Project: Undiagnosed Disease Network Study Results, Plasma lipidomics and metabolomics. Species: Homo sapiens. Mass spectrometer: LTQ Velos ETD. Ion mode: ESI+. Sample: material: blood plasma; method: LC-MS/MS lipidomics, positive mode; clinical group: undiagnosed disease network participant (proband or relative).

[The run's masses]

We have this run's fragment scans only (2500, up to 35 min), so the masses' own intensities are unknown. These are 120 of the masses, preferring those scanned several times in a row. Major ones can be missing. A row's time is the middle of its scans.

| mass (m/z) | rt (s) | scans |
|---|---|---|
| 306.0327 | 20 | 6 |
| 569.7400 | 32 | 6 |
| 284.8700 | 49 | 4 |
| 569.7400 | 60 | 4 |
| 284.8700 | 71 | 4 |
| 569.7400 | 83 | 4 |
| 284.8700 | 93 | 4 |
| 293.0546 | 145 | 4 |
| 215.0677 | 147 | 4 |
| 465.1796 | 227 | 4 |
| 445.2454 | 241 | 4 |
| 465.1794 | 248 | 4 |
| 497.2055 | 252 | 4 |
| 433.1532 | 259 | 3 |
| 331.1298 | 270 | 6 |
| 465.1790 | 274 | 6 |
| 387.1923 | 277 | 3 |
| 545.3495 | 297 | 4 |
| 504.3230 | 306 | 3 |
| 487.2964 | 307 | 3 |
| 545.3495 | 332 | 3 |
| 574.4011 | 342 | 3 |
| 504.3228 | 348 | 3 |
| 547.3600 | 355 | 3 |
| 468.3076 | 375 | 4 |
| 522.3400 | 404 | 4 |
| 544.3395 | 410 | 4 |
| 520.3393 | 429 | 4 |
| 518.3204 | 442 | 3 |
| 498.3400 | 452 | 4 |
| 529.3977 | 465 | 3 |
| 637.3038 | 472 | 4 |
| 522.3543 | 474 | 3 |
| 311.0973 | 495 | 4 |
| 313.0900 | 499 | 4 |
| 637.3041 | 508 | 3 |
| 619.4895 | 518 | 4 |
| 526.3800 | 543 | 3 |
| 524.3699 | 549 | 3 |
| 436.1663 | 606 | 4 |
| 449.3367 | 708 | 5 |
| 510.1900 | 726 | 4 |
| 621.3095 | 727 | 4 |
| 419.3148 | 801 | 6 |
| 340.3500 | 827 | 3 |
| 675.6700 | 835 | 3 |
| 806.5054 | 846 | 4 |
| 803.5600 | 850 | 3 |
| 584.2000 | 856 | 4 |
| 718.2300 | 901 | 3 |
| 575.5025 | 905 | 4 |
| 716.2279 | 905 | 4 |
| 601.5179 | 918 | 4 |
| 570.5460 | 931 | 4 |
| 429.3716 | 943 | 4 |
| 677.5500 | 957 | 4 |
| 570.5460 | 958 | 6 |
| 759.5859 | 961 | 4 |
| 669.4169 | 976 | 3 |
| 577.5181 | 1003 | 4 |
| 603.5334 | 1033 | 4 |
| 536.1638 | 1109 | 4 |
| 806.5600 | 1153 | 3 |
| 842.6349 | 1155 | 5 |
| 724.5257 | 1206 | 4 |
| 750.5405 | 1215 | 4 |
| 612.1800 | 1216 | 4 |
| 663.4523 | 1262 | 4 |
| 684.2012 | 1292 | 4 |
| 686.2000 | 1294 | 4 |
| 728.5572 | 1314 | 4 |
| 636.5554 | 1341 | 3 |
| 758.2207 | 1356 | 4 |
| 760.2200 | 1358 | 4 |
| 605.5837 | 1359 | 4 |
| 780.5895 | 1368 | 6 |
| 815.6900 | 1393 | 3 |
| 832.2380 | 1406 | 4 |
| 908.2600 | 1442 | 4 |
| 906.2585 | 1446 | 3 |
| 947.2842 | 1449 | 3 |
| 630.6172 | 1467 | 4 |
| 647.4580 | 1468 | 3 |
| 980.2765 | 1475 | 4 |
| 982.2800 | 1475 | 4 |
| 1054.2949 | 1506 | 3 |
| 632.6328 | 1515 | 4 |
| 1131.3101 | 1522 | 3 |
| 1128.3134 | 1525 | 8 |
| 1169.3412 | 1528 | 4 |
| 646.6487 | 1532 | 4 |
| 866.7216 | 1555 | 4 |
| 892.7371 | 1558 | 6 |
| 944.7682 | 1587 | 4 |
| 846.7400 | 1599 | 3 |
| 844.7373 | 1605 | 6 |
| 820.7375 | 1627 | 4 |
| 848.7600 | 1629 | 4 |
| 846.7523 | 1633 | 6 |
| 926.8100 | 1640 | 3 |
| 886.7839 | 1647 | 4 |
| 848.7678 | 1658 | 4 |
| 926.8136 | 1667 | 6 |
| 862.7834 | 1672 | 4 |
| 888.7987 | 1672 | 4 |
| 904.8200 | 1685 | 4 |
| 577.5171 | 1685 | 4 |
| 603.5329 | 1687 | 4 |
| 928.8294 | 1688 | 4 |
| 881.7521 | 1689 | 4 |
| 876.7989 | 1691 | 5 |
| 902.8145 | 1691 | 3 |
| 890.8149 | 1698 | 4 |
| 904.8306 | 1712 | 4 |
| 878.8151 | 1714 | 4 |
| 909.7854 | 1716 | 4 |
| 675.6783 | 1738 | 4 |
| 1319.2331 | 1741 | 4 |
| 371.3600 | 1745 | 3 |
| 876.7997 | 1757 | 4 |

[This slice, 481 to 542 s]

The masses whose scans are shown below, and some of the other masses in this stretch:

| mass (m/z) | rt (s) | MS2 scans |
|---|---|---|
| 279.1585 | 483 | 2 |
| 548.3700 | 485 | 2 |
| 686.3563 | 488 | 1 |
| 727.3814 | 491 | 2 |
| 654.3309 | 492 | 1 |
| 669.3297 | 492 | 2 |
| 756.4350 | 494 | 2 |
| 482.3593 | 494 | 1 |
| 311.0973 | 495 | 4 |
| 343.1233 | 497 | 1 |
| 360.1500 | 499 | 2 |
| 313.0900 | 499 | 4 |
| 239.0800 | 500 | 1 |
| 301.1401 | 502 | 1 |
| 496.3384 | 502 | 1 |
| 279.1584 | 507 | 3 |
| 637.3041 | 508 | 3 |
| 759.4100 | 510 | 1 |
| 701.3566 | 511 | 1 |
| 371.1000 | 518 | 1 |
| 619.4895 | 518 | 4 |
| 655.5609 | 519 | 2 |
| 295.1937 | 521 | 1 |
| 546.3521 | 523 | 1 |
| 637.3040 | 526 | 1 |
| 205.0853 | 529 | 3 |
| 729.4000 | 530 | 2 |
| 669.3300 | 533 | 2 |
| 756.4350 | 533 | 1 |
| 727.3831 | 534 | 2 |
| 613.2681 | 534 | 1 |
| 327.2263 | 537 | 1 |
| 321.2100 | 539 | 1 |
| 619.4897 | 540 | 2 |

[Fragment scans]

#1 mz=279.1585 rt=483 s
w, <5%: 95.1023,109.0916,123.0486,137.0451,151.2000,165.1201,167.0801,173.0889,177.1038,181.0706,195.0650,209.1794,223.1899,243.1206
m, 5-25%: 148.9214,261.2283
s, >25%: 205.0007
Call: Ion formula C16H23O4+; adduct and structure open. A better scan would help confirm this. Much of the strong signal is not assigned to this ion.

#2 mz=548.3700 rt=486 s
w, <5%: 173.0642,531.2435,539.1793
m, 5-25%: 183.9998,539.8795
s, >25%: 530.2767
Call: Ion formula probably C28H55NO7P+. Much of the strong signal is not assigned to this ion.

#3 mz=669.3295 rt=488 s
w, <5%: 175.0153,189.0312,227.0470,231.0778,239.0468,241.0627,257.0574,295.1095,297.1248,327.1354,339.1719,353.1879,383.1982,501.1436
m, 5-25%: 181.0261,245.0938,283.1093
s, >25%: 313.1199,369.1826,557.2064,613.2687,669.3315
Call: Formula candidates: C41H46N2NaO5+ 0.16. Precursor loses C4H8 to 613.2687.

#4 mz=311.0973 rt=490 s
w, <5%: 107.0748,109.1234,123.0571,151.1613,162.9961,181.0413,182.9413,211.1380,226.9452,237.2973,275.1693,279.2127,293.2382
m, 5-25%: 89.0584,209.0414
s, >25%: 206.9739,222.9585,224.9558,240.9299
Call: Reads as siloxane background ion. A better scan would help confirm this. Estimated probability 0.93.

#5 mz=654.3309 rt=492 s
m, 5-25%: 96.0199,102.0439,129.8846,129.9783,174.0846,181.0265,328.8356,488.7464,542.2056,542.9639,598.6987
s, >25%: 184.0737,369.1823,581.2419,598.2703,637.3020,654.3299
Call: Ion formula probably C33H54NO8P2+. A better scan would help confirm this. Estimated probability 0.77.

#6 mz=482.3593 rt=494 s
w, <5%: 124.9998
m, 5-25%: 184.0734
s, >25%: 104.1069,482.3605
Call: Likely the lipid LPC O-16:0 (C24H52NO6P, [M+H]+). Estimated probability 0.84.

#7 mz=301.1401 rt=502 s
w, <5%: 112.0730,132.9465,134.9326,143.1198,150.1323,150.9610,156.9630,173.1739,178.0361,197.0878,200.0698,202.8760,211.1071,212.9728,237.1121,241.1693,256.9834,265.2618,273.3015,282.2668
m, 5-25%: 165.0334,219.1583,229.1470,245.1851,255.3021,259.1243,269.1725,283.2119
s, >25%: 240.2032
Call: Ion formula C16H22NaO4+; adduct and structure open. This ion alone may not settle the call.

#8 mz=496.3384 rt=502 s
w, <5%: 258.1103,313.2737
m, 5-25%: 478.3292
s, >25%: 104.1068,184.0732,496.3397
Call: Assigned product ions: 478.3292 C24H49NO6P+, 184.0732 C5H15NO4P+, 104.1068 C5H14NO+. Lipid: LPC 16:0 (C24H50NO7P, [M+H]+).

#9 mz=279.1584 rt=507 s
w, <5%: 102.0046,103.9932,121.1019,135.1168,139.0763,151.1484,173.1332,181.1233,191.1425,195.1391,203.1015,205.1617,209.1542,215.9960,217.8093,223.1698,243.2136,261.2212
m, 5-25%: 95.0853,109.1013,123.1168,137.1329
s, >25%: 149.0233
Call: Likely formula C16H22O4 ([M+H]+, ion C16H23O4+). Estimated probability 0.99. Class: Benzene and substituted derivatives.

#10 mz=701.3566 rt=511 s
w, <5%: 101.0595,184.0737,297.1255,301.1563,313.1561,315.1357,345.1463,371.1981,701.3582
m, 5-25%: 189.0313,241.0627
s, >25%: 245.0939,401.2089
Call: Assigned ions: 401.2089 C20H34O6P+, 245.0939 C11H18O4P+. Ion formula probably C35H59O10P2+. Estimated probability 0.75.

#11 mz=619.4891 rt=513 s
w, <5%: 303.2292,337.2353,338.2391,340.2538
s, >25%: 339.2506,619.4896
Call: Ion formula probably C36H68NaO6+. Estimated probability 0.61.

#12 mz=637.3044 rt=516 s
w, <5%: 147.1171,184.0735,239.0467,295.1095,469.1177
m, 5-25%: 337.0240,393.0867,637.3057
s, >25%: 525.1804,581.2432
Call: [M+H]+ of C33H50O8P2; best candidate, uncertain: CC(C)(C)c1ccc(OP2(=O)OCC3(CO2)COP(=O)(Oc2ccc(C(C)(C)C)cc2C(C)(C)C)OC3)c(C(C)(C)C)c1. A better scan would help confirm this. Estimated probability 0.60.
Possible structures for C33H50O8P2 [M+H]+ (probability): CC(C)(C)c1ccc(OP2(=O)OCC3(CO2)COP(=O)(Oc2ccc(C(C)(C)C)cc2C(C)(C)C)OC3)c(C(C)(C)C)c1, p=60%; other, p=40%

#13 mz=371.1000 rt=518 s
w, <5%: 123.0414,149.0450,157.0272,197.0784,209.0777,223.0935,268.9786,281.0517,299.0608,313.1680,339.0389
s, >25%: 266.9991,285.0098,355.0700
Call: Reads as siloxane background ion. Estimated probability 0.95.

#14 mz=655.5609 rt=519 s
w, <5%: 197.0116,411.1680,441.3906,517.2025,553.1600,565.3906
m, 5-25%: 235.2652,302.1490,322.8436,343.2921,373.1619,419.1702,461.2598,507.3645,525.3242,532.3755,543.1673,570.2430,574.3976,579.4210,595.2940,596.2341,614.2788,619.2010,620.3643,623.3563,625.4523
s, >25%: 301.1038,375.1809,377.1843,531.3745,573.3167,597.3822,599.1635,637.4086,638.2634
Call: Ion formula probably C38H75N2O6+. A better scan would help confirm this.

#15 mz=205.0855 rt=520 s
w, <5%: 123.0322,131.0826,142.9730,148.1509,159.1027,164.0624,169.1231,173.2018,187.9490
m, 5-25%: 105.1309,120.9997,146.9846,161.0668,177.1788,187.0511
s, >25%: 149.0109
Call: Ion formula probably C12H13O3+. A better scan would help confirm this. Much of the strong signal is not assigned to this ion.

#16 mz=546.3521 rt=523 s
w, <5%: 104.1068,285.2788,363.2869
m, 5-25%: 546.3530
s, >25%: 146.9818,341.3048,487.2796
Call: Likely the lipid LPC 18:0 (C26H54NO7P, [M+Na]+). Estimated probability 0.74.

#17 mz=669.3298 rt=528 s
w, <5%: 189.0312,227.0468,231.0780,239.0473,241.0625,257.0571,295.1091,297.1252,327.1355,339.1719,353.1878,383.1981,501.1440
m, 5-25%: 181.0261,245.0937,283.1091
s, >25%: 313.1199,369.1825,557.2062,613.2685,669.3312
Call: Formula candidates: C41H46N2NaO5+ 0.13. Precursor loses C4H8 to 613.2685.

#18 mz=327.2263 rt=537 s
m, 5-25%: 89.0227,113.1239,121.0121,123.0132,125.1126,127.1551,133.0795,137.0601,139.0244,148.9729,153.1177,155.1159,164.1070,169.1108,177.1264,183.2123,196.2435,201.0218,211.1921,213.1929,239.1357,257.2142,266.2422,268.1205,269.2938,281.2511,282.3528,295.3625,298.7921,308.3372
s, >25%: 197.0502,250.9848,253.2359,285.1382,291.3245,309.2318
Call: Small ions: 164.1070 C10H14NO+, 137.0601 C8H9O2+, 89.0227 C3H5O3+.

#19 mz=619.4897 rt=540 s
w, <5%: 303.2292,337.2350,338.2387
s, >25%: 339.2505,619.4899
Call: Ion formula probably C36H68NaO6+. A better scan would help confirm this. Estimated probability 0.82.

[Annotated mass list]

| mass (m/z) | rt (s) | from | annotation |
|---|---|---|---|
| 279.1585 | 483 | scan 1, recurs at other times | probably C16H23O4+ (the spectrum may be mixed) (perhaps background, or a peak's tail) |
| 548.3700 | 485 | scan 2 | tentatively C28H55NO7P+ (the spectrum may be mixed) |
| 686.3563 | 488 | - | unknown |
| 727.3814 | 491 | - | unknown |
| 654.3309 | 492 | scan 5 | tentatively C33H54NO8P2+ |
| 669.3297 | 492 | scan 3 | unknown |
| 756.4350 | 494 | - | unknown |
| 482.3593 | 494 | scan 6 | likely LPC O-16:0, C24H52NO6P [M+H]+ |
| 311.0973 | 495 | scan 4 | probably a siloxane background ion |
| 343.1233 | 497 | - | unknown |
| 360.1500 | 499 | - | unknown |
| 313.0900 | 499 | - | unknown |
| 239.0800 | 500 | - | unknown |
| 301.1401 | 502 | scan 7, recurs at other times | probably C16H22NaO4+ (perhaps background, or a peak's tail) |
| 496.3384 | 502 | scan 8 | LPC 16:0, C24H50NO7P [M+H]+ |
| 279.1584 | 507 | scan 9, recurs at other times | probably C16H22O4 [M+H]+ (perhaps background, or a peak's tail) |
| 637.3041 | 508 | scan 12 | tentatively CC(C)(C)c1ccc(OP2(=O)OCC3(CO2)COP(=O)(Oc2ccc(C(C)(C)C)cc2C(C)(C)C)OC3)c(C(C)(C)C)c1, C33H50O8P2 [M+H]+, usually a lab contaminant |
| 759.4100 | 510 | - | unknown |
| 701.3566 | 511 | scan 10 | tentatively C35H59O10P2+ |
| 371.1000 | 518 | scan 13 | probably a siloxane background ion |
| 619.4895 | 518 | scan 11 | tentatively C36H68NaO6+ |
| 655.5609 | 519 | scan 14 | tentatively C38H75N2O6+ |
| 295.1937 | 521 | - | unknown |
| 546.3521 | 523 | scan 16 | likely LPC 18:0, C26H54NO7P [M+Na]+ |
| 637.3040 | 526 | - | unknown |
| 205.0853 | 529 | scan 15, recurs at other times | tentatively C12H13O3+ (the spectrum may be mixed) (perhaps background, or a peak's tail) |
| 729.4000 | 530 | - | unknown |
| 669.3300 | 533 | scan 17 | unknown |
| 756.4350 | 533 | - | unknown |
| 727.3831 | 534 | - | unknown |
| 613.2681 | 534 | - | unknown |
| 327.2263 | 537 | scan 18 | unknown |
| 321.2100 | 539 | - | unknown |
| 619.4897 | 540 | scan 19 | tentatively C36H68NaO6+ |